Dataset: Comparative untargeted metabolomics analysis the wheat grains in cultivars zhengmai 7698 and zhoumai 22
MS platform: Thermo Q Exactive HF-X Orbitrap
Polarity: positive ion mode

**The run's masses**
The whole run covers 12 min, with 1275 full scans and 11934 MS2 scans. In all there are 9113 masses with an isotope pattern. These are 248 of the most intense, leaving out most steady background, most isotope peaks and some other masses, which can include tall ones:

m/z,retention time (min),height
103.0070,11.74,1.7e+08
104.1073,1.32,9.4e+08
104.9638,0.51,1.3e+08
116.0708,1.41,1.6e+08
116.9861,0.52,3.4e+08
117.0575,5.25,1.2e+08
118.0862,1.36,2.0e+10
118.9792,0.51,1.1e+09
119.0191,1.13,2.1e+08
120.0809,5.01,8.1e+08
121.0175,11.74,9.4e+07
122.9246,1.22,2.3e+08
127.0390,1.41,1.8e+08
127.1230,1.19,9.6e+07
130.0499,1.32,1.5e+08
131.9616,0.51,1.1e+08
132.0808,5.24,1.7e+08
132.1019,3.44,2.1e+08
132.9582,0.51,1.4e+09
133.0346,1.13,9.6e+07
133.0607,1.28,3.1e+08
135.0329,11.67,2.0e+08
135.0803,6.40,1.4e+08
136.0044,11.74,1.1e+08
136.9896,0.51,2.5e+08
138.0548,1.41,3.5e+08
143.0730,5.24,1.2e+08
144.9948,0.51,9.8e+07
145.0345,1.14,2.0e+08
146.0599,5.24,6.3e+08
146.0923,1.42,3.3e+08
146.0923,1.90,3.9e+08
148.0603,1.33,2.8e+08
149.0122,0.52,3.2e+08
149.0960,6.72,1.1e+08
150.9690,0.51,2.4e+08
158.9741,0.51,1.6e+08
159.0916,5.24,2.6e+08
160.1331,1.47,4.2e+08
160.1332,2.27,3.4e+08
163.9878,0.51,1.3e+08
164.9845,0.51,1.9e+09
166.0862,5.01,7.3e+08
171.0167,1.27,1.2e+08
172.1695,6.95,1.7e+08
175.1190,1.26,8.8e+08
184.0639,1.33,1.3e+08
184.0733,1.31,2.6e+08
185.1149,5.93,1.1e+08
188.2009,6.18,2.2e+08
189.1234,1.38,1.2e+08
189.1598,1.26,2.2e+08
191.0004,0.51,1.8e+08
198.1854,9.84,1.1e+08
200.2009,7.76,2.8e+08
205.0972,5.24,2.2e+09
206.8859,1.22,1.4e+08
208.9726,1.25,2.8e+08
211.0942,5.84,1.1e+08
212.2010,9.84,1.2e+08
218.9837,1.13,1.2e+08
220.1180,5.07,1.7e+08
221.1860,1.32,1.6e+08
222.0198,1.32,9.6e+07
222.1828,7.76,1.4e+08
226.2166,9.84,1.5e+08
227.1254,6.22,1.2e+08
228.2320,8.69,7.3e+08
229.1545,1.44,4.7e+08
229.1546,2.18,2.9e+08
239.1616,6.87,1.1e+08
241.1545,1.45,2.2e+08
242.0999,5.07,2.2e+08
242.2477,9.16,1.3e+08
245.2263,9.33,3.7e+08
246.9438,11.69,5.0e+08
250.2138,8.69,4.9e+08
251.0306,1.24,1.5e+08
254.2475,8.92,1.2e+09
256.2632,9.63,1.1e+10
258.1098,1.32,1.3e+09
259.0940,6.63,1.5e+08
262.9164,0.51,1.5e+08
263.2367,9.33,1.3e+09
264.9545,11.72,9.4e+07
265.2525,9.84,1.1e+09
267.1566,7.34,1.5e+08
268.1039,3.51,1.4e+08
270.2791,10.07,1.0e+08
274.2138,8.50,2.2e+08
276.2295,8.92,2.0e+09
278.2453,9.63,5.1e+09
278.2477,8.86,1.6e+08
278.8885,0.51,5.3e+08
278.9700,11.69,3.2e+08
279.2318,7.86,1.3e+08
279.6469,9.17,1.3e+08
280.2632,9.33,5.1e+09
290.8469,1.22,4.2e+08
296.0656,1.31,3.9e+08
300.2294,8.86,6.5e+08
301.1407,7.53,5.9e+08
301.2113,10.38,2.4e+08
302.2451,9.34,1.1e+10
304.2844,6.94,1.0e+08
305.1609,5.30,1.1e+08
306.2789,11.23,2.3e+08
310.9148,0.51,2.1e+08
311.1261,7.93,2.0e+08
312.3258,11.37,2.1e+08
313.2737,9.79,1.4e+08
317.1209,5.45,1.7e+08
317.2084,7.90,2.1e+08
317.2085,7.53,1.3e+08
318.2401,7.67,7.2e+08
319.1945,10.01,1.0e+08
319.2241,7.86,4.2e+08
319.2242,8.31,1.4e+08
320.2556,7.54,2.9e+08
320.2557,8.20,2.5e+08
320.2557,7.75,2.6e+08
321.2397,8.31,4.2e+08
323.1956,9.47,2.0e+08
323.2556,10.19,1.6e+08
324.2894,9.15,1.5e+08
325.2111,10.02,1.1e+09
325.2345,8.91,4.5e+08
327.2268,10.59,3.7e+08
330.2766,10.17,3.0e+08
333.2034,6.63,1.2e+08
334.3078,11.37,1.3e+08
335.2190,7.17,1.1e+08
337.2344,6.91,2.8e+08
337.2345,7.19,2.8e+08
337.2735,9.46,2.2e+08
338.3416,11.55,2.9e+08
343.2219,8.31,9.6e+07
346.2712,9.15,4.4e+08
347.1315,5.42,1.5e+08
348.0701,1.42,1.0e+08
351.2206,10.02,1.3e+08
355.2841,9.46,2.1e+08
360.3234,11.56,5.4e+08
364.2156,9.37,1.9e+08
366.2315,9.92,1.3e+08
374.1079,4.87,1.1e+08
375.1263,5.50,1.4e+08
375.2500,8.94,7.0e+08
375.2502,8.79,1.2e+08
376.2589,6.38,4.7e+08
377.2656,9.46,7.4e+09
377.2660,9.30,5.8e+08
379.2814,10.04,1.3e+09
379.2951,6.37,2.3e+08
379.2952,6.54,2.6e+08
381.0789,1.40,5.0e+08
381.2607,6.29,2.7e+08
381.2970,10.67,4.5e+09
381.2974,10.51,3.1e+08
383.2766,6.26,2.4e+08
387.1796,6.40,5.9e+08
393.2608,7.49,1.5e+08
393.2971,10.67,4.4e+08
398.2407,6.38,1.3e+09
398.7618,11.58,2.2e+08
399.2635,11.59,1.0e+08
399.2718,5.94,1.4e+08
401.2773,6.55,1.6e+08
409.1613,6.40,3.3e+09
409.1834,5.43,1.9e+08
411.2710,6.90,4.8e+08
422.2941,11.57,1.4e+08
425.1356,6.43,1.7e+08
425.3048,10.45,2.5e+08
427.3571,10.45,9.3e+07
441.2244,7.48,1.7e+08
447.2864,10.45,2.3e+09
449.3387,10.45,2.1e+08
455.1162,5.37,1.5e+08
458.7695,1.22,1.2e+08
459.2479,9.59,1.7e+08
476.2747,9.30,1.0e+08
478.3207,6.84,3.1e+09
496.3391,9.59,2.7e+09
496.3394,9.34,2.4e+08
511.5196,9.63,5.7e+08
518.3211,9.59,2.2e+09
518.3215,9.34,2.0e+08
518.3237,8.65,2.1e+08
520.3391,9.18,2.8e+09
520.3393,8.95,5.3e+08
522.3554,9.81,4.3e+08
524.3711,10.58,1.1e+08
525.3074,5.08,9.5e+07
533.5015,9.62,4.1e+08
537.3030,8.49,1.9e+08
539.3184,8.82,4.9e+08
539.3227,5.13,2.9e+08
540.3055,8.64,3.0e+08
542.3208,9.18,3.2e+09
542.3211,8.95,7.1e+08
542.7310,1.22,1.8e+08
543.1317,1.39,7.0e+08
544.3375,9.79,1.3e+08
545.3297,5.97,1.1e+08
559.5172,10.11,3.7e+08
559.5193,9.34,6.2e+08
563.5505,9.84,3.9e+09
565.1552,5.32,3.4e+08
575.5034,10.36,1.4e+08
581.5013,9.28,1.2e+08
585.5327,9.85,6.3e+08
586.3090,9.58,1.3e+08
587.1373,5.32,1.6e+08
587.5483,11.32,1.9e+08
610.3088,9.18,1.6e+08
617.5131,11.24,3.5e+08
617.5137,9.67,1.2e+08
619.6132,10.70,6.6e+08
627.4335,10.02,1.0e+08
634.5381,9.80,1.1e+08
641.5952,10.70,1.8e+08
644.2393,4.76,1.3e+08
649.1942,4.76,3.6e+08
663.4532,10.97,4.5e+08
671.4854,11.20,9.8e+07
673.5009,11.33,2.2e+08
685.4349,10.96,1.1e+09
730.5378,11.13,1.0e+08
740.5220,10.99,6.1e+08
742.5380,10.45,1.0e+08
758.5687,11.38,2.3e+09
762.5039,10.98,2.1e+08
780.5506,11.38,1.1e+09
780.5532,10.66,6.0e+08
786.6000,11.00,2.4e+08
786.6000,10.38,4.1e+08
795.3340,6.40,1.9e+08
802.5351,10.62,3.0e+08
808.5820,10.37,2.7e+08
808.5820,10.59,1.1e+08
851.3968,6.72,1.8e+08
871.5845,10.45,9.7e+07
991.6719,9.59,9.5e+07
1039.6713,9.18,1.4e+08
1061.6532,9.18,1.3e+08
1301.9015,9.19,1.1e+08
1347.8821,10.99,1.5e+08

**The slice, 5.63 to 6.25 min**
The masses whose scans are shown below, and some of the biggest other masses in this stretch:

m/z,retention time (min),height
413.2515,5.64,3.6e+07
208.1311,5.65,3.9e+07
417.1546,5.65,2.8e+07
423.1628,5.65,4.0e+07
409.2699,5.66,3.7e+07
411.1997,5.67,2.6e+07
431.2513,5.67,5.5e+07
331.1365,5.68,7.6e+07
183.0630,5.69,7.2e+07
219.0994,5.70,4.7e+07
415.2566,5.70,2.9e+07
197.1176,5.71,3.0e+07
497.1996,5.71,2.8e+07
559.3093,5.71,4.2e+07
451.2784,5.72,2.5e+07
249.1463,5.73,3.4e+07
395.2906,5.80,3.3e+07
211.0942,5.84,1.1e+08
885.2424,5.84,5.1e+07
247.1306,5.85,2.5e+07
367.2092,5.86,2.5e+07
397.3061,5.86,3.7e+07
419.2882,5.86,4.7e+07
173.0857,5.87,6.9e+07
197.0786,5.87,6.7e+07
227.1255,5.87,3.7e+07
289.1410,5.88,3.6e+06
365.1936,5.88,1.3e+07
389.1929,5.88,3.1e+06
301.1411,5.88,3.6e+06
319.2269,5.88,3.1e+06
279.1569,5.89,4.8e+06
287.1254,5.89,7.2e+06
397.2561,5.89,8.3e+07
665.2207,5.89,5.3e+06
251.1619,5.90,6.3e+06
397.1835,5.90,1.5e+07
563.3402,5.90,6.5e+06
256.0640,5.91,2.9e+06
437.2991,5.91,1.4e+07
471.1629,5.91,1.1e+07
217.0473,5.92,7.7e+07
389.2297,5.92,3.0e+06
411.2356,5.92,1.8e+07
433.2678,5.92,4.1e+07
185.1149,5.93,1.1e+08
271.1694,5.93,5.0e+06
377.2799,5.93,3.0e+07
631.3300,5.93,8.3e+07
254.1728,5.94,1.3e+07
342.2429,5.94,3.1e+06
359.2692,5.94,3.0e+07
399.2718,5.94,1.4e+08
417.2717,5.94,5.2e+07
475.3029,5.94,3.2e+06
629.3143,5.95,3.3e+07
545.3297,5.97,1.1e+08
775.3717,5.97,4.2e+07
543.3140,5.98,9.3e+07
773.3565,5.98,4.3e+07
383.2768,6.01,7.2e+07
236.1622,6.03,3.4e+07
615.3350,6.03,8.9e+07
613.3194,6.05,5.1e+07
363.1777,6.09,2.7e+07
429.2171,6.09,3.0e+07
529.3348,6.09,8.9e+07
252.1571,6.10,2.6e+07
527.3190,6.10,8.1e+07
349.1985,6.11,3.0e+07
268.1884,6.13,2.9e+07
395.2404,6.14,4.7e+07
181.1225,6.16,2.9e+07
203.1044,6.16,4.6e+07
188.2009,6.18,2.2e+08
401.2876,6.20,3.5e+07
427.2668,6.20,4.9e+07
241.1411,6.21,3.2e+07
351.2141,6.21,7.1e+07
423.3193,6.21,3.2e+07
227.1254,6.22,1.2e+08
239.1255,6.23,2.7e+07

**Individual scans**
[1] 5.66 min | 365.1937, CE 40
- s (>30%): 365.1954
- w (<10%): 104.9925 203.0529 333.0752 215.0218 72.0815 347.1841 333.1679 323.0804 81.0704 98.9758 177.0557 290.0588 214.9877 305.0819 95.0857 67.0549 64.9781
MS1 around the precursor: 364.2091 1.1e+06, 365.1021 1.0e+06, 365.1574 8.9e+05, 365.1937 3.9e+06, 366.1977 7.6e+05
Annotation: Losses from the precursor: H2O to 347.1841, CH4O to 333.1679. Small ions: 95.0857 C7H11+, 81.0704 C6H9+, 72.0815 C4H10N+, 67.0549 C5H7+.

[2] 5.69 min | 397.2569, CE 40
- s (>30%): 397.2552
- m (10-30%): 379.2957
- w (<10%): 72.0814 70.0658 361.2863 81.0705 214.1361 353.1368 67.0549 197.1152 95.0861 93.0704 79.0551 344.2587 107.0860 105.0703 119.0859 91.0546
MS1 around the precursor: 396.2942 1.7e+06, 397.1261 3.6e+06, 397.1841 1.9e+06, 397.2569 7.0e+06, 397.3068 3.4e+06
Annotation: Small ions: 119.0859 C9H11+, 107.0860 C8H11+, 105.0703 C8H9+, 95.0861 C7H11+, 93.0704 C7H9+, 91.0546 C7H7+, 81.0705 C6H9+, 79.0551 C6H7+, 72.0814 C4H10N+, 70.0658 C4H8N+, 67.0549 C5H7+. The spectrum may be mixed.

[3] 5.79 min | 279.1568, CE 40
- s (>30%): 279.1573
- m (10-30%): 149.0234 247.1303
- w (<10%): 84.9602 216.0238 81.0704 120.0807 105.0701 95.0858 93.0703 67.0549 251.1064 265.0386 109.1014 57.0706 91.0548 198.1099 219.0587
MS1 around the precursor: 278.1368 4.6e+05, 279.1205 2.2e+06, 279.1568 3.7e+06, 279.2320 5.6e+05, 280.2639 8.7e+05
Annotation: Losses from the precursor: CH4O to 247.1303. Small ions: 120.0807 C8H10N+, 109.1014 C8H13+, 95.0858 C7H11+, 93.0703 C7H9+, 81.0704 C6H9+, 67.0549 C5H7+, 57.0706 C4H9+. The spectrum may be mixed.

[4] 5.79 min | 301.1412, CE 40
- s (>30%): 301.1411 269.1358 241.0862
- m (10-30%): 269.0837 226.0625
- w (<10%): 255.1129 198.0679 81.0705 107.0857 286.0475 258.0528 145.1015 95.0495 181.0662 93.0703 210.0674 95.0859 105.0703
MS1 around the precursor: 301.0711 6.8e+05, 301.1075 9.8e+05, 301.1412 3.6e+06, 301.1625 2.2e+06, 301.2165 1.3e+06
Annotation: Tentative composition C16H22NaO4+. This scan alone may not settle the call. The spectrum may be mixed.

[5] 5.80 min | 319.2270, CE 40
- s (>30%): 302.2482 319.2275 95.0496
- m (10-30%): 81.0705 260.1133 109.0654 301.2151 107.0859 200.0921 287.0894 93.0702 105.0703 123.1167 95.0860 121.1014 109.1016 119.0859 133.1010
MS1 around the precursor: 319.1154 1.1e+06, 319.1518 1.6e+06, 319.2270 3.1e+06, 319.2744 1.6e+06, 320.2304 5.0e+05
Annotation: Composition C20H31O3+; not identified further. The spectrum may be mixed.
Peaks:
319.2275 = C20H31O3+ (precursor)
133.1010 = C10H13+
123.1167 = C9H15+
121.1014 = C9H13+
119.0859 = C9H11+
109.1016 = C8H13+
109.0654 = C7H9O+
107.0859 = C8H11+
105.0703 = C8H9+
95.0860 = C7H11+
95.0496 = C6H7O+
93.0702 = C7H9+
81.0705 = C6H9+

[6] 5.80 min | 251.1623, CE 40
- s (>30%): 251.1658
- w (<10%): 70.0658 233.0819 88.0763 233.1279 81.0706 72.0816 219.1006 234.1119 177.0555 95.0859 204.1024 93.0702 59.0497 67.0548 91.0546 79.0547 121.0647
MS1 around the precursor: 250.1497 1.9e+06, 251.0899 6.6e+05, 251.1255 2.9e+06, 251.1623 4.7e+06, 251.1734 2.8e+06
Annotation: Small ions: 95.0859 C7H11+, 88.0763 C4H10NO+, 81.0706 C6H9+, 70.0658 C4H8N+, 67.0548 C5H7+, 59.0497 C3H7O+. The spectrum may be mixed.

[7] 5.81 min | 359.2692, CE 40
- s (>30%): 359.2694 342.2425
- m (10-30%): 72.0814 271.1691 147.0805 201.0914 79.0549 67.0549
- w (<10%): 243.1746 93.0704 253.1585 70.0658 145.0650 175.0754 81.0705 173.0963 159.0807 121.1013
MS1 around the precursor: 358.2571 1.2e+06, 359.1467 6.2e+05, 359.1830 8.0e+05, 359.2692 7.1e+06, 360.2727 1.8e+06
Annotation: Tentative composition C22H35N2O2+.
Peaks:
359.2694 = C22H35N2O2+ (precursor)
342.2425 = C22H32NO2+ loss of NH3
271.1691 = C18H23O2+ loss of C4H12N2
243.1746 = C17H23O+
201.0914 = C13H13O2+
175.0754 = C11H11O2+
173.0963 = C12H13O+
159.0807 = C11H11O+
147.0805 = C10H11O+
145.0650 = C10H9O+
121.1013 = C9H13+
93.0704 = C7H9+
81.0705 = C6H9+
79.0549 = C6H7+
72.0814 = C4H10N+
70.0658 = C4H8N+
67.0549 = C5H7+

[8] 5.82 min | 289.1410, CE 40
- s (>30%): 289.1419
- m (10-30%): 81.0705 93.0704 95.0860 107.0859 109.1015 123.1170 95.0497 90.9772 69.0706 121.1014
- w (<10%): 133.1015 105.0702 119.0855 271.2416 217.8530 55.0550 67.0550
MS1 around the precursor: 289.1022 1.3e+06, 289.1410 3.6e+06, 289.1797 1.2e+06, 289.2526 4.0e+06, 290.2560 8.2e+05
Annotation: Ion C15H22NaO4+, likely [M+Na]+ of C15H22O4; structure open.
Peaks:
289.1419 = C15H22NaO4+ (precursor)
133.1015 = C10H13+
123.1170 = C9H15+
121.1014 = C9H13+
119.0855 = C9H11+
109.1015 = C8H13+
107.0859 = C8H11+
105.0702 = C8H9+
95.0860 = C7H11+
95.0497 = C6H7O+
93.0704 = C7H9+
81.0705 = C6H9+
69.0706 = C5H9+
67.0550 = C5H7+
55.0550 = C4H7+

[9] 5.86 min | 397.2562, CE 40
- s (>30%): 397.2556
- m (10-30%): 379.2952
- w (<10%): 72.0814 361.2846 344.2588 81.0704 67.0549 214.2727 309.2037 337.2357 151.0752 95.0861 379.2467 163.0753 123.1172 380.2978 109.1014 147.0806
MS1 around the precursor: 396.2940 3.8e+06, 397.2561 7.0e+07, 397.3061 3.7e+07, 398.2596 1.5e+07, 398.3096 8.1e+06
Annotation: Tentative composition C20H38NaO6+.

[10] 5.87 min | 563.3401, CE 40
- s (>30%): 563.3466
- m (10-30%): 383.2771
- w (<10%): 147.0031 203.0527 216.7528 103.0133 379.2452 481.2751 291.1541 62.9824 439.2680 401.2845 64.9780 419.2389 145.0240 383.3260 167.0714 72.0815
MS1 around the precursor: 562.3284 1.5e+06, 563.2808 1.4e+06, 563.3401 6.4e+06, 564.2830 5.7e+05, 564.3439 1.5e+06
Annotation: Losses from the precursor: C6H12O6 to 383.2771. Small ions: 167.0714 C9H11O3+, 72.0815 C4H10N+.

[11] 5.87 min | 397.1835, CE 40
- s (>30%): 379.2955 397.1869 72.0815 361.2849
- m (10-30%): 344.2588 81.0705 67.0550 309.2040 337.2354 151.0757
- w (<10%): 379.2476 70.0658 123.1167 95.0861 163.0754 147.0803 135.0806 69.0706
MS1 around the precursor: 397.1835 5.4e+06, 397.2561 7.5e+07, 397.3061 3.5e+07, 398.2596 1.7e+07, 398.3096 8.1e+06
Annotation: Tentative composition C18H30NaO8+. This spectrum alone may not be enough to confirm it. The spectrum may be mixed.

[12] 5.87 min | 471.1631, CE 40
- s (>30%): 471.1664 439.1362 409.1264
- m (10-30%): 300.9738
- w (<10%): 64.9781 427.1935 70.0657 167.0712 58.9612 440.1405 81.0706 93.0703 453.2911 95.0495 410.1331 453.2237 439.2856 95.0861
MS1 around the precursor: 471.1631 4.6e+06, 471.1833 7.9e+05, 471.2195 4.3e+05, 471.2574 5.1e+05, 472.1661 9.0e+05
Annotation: Small ions: 167.0712 C9H11O3+, 95.0861 C7H11+, 95.0495 C6H7O+, 93.0703 C7H9+, 81.0706 C6H9+, 70.0657 C4H8N+.

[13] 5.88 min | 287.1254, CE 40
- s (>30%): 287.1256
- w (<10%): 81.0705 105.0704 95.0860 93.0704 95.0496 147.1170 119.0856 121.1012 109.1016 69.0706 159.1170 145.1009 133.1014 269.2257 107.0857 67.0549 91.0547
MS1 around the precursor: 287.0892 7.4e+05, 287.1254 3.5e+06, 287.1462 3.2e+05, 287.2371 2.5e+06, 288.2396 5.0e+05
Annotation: Ion C15H20NaO4+, likely [M+Na]+ of C15H20O4; structure open. The spectrum may be mixed.
Peaks:
287.1256 = C15H20NaO4+ (precursor)
159.1170 = C12H15+
147.1170 = C11H15+
145.1009 = C11H13+
133.1014 = C10H13+
121.1012 = C9H13+
119.0856 = C9H11+
109.1016 = C8H13+
107.0857 = C8H11+
105.0704 = C8H9+
95.0860 = C7H11+
95.0496 = C6H7O+
93.0704 = C7H9+
91.0547 = C7H7+
81.0705 = C6H9+
69.0706 = C5H9+
67.0549 = C5H7+

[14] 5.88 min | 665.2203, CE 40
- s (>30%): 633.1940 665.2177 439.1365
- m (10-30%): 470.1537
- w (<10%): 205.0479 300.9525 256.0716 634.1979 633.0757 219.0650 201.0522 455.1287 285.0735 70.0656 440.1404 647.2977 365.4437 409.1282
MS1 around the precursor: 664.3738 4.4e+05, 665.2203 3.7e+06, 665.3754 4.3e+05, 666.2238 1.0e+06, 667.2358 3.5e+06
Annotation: Ion C33H38NaO13+, likely [M+Na]+ of C33H38O13; structure open.
Peaks:
665.2177 = C33H38NaO13+ (precursor)
633.1940 = C32H34NaO12+ loss of CH4O
439.1365 = C22H24NaO8+
285.0735 = C14H14NaO5+
219.0650 = C12H11O4+
205.0479 = C9H10NaO4+
201.0522 = C10H10NaO3+

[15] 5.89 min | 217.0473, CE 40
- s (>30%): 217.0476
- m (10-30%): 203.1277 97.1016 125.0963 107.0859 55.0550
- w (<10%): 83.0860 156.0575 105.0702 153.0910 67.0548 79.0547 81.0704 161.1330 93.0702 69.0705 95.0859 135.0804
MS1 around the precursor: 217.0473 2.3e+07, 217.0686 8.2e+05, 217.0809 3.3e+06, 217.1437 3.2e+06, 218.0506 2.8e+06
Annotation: Ion C10H10NaO4+, likely [M+Na]+ of C10H10O4; structure open.

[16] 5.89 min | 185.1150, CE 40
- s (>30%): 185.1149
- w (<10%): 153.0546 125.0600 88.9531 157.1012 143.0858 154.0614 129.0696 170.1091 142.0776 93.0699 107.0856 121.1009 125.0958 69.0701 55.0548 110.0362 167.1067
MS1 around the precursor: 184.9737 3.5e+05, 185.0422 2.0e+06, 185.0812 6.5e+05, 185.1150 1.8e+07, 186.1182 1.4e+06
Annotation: Small ions: 125.0600 C7H9O2+, 121.1009 C9H13+.

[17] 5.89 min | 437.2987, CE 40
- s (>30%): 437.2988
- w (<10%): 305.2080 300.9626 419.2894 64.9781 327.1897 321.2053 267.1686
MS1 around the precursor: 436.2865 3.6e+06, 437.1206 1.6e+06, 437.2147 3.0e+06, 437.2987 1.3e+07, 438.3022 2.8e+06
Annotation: Tentative composition C22H42N2NaO5+. This ion alone may not settle the call.
Peaks:
437.2988 = C22H42N2NaO5+ (precursor)
419.2894 = C22H40N2NaO4+ loss of H2O
327.1897 = C14H28N2NaO5+
321.2053 = C17H30NaO4+
305.2080 = C14H29N2O5+
267.1686 = C12H24N2NaO3+

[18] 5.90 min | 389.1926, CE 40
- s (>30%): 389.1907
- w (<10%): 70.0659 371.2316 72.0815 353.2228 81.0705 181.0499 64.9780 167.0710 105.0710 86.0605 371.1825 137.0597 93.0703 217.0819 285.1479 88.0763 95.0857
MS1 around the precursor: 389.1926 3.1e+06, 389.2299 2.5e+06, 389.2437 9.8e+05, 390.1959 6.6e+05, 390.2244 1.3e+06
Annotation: Small ions: 167.0710 C9H11O3+, 95.0857 C7H11+, 93.0703 C7H9+, 88.0763 C4H10NO+, 86.0605 C4H8NO+, 81.0705 C6H9+, 72.0815 C4H10N+, 70.0659 C4H8N+. The spectrum may be mixed.

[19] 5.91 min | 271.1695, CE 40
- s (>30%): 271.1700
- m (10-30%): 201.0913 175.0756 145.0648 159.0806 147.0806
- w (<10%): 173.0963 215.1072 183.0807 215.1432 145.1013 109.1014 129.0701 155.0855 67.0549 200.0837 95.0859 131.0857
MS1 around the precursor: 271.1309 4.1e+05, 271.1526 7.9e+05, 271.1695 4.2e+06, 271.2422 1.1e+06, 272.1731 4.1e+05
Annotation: Composition C18H23O2+; not identified further.
Peaks:
271.1700 = C18H23O2+ (precursor)
215.1432 = C15H19O+ loss of C3H4O
215.1072 = C14H15O2+ loss of C4H8
201.0913 = C13H13O2+ loss of C5H10
200.0837 = C13H12O2+•
183.0807 = C13H11O+ loss of C5H12O
175.0756 = C11H11O2+ loss of C7H12
173.0963 = C12H13O+ loss of C6H10O
159.0806 = C11H11O+
155.0855 = C12H11+
147.0806 = C10H11O+
145.1013 = C11H13+
145.0648 = C10H9O+
131.0857 = C10H11+
129.0701 = C10H9+
109.1014 = C8H13+
95.0859 = C7H11+
67.0549 = C5H7+

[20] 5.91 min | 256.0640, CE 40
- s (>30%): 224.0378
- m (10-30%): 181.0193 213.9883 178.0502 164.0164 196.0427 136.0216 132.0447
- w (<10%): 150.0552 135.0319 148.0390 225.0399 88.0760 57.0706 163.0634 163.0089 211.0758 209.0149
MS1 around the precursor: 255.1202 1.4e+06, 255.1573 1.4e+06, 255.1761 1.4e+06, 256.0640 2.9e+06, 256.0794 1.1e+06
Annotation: Ion C11H14NO4S+, likely [M+H]+ of C11H13NO4S; structure open.
Peaks:
224.0378 = C10H10NO3S+ loss of CH4O
196.0427 = C9H10NO2S+ loss of C2H4O2
181.0193 = C8H7NO2S+•
178.0502 = C9H8NO3+ loss of C2H6OS
164.0164 = C8H6NOS+ loss of C3H8O3
150.0552 = C8H8NO2+
148.0390 = C8H6NO2+
136.0216 = C7H6NS+
132.0447 = C8H6NO+
88.0760 = C4H10NO+
57.0706 = C4H9+

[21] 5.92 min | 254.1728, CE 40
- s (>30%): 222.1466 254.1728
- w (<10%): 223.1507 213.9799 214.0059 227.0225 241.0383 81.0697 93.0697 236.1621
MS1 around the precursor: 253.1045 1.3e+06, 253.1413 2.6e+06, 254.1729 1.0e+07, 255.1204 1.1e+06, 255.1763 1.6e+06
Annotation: Composition C12H25NNaO3+; not identified further. This ion alone may not settle the call.
Peaks:
254.1728 = C12H25NNaO3+ (precursor)
222.1466 = C11H21NNaO2+ loss of CH4O

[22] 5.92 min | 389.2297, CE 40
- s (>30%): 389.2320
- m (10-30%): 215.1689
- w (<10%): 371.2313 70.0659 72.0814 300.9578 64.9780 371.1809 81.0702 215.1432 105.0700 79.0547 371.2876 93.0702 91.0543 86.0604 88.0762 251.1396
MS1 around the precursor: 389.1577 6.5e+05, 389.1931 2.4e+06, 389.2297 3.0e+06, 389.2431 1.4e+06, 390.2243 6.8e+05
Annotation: Small ions: 105.0700 C8H9+, 93.0702 C7H9+, 91.0543 C7H7+, 88.0762 C4H10NO+, 86.0604 C4H8NO+, 81.0702 C6H9+, 79.0547 C6H7+, 72.0814 C4H10N+, 70.0659 C4H8N+. The spectrum may be mixed.

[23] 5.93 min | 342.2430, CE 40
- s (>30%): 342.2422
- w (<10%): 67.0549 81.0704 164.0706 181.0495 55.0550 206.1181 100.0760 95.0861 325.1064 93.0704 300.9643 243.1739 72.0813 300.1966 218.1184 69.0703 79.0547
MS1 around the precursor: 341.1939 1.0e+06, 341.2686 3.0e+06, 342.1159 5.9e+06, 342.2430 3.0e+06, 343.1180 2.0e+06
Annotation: Tentative composition C22H32NO2+. The spectrum may be mixed.
Peaks:
342.2422 = C22H32NO2+ (precursor)
300.1966 = C19H26NO2+ loss of C3H6
218.1184 = C13H16NO2+
206.1181 = C12H16NO2+
164.0706 = C9H10NO2+
100.0760 = C5H10NO+
95.0861 = C7H11+
93.0704 = C7H9+
81.0704 = C6H9+
79.0547 = C6H7+
72.0813 = C4H10N+
69.0703 = C5H9+
67.0549 = C5H7+
55.0550 = C4H7+

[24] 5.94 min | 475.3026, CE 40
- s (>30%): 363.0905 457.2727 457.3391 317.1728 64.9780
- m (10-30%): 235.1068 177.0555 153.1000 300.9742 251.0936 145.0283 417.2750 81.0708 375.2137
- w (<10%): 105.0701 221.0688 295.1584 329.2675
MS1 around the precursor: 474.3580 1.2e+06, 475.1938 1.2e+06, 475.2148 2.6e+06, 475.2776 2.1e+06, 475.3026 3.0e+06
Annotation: Small ions: 105.0701 C8H9+. The spectrum may be mixed.

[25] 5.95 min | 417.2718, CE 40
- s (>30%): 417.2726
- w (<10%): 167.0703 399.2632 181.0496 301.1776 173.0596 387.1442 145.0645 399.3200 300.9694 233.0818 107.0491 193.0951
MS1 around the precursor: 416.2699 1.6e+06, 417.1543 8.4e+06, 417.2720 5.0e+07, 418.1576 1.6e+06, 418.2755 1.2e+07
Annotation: Ion C22H38N2NaO4+, likely [M+Na]+ of C22H38N2O4; structure open. This ion alone may not settle the call.
Peaks:
417.2726 = C22H38N2NaO4+ (precursor)
399.2632 = C22H36N2NaO3+ loss of H2O
301.1776 = C17H26NaO3+
193.0951 = C8H14N2NaO2+
181.0496 = C9H9O4+
173.0596 = C11H9O2+
167.0703 = C9H11O3+
145.0645 = C10H9O+
107.0491 = C7H7O+

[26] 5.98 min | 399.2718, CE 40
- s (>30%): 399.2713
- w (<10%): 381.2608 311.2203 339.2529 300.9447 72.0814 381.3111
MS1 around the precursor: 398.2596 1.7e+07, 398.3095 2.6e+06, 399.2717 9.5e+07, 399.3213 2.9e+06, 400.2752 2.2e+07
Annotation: Tentative composition C20H40NaO6+. This scan alone may not settle the call.
Peaks:
399.2713 = C20H40NaO6+ (precursor)
381.2608 = C20H38NaO5+ loss of H2O
311.2203 = C16H32NaO4+ loss of C4H8O2

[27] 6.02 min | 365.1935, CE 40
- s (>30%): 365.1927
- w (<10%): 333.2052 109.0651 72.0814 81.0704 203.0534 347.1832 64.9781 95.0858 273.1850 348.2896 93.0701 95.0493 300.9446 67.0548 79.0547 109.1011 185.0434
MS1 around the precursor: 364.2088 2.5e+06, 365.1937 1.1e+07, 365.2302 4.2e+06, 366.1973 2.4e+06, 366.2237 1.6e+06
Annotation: Losses from the precursor: H2O to 347.1832. Small ions: 109.1011 C8H13+, 109.0651 C7H9O+, 95.0858 C7H11+, 95.0493 C6H7O+, 93.0701 C7H9+, 81.0704 C6H9+, 79.0547 C6H7+, 72.0814 C4H10N+, 67.0548 C5H7+.

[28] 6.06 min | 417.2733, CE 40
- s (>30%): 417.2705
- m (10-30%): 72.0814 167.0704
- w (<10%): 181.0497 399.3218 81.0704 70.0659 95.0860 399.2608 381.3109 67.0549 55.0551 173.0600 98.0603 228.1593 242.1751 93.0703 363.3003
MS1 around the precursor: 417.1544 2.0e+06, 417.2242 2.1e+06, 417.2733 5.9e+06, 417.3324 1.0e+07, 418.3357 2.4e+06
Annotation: Small ions: 98.0603 C5H8NO+, 95.0860 C7H11+, 93.0703 C7H9+, 81.0704 C6H9+, 72.0814 C4H10N+, 70.0659 C4H8N+, 67.0549 C5H7+. The spectrum may be mixed.

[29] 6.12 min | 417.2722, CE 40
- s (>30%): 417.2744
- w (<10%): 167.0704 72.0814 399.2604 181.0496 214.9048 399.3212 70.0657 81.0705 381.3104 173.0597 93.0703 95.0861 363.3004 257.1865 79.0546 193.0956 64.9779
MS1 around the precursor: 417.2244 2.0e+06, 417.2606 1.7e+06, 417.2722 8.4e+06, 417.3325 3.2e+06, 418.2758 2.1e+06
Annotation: Tentative composition C22H38N2NaO4+. This ion alone may not settle the call. The spectrum may be mixed.
Peaks:
417.2744 = C22H38N2NaO4+ (precursor)
257.1865 = C13H25N2O3+
193.0956 = C8H14N2NaO2+
181.0496 = C9H9O4+
173.0597 = C11H9O2+
167.0704 = C9H11O3+
95.0861 = C7H11+
93.0703 = C7H9+
81.0705 = C6H9+
79.0546 = C6H7+
72.0814 = C4H10N+
70.0657 = C4H8N+

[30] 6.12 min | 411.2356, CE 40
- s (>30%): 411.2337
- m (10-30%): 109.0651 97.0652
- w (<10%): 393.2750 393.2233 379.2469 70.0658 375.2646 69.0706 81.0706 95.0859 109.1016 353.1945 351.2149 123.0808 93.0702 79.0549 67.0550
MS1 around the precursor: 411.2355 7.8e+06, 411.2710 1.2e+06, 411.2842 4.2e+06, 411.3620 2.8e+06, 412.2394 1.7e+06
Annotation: Small ions: 123.0808 C8H11O+, 109.1016 C8H13+, 109.0651 C7H9O+, 97.0652 C6H9O+, 95.0859 C7H11+, 93.0702 C7H9+, 81.0706 C6H9+, 79.0549 C6H7+, 70.0658 C4H8N+, 69.0706 C5H9+, 67.0550 C5H7+. The spectrum may be mixed.

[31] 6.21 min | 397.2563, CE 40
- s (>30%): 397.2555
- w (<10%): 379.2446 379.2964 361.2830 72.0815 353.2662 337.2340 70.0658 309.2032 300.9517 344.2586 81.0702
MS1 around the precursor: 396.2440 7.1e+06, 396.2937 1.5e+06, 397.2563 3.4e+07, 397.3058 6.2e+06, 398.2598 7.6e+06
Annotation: Small ions: 81.0702 C6H9+, 72.0815 C4H10N+, 70.0658 C4H8N+.

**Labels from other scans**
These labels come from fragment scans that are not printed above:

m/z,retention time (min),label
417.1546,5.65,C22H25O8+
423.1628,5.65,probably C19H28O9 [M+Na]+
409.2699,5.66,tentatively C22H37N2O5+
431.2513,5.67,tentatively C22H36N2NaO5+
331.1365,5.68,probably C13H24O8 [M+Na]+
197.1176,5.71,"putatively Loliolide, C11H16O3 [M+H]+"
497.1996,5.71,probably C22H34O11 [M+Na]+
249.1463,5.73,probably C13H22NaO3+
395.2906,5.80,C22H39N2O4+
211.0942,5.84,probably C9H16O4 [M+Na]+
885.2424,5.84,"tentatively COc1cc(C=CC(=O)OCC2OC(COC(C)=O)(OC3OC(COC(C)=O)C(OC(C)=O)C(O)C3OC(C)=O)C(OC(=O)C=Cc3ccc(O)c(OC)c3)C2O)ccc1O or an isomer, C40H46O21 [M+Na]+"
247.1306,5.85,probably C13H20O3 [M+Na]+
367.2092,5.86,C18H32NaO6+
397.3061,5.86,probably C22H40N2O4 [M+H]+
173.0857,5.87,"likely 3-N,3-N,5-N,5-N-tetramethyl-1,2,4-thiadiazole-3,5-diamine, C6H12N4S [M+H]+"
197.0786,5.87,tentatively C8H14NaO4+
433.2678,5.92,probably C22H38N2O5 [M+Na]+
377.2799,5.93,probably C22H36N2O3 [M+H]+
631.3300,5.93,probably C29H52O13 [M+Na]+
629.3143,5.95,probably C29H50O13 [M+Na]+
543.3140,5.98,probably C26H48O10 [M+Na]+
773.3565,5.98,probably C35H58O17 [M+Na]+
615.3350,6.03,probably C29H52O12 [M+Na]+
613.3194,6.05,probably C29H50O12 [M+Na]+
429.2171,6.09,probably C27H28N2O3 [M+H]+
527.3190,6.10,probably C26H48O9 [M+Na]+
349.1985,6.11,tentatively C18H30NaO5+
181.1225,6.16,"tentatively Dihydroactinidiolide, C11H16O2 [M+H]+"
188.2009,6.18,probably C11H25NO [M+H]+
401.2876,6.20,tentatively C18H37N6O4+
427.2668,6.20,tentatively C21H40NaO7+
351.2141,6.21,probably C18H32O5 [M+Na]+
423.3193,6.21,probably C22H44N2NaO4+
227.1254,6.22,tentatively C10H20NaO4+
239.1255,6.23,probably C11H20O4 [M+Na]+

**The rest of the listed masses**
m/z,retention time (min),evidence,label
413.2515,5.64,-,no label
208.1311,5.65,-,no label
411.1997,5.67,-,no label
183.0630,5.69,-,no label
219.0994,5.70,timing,probably [M+Na]+ of the molecule that gives 197.1176 (putatively Loliolide)
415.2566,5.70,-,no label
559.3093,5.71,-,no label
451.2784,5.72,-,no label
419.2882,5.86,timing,probably [M+Na]+ of the molecule that gives 397.3061 (C22H40N2O4)
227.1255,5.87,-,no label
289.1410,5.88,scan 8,probably C15H22O4 [M+Na]+
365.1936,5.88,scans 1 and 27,no label
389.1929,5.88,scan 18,no label
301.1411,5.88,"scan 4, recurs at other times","tentatively C16H22NaO4+ (the spectrum may be mixed) (perhaps background, or a peak's tail)"
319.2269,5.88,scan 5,C20H31O3+ (the spectrum may be mixed)
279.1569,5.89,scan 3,no label
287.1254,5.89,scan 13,probably C15H20O4 [M+Na]+ (the spectrum may be mixed)
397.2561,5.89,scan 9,tentatively C20H38NaO6+
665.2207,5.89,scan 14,probably C33H38O13 [M+Na]+
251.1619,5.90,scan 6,no label
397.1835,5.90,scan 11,tentatively C18H30NaO8+ (the spectrum may be mixed)
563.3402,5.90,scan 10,no label
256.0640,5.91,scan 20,probably C11H13NO4S [M+H]+
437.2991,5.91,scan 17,tentatively C22H42N2NaO5+
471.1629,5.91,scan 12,no label
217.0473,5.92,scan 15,probably C10H10O4 [M+Na]+
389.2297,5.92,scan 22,no label
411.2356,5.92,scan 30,no label
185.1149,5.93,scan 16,no label
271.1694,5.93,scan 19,C18H23O2+
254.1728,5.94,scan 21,probably C12H25NNaO3+
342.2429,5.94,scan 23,tentatively C22H32NO2+ (the spectrum may be mixed)
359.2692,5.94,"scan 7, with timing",probably [M+H-H2O]+ of the molecule that gives 377.2799 (C22H36N2O3)
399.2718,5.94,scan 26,tentatively C20H40NaO6+
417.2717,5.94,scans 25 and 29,probably C22H38N2O4 [M+Na]+
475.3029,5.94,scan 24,no label
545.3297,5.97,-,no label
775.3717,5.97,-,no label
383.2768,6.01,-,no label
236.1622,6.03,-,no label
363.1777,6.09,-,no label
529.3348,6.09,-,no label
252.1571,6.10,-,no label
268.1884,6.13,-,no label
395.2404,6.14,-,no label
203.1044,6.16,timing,probably [M+Na]+ of the molecule that gives 181.1225 (tentatively Dihydroactinidiolide)
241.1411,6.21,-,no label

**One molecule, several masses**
- At 5.71 min, 2 masses probably come from one molecule, putatively Loliolide (C11H16O3): 197.1176 [M+H]+ and 219.0994 [M+Na]+.
- At 5.86 min, 2 masses probably come from one molecule, C22H40N2O4: 397.3061 [M+H]+ and 419.2882 [M+Na]+.
- At 5.93 min, 2 masses probably come from one molecule, C22H36N2O3: 377.2799 [M+H]+ and 359.2692 [M+H-H2O]+.
- At 6.16 min, 2 masses probably come from one molecule, tentatively Dihydroactinidiolide (C11H16O2): 181.1225 [M+H]+ and 203.1044 [M+Na]+.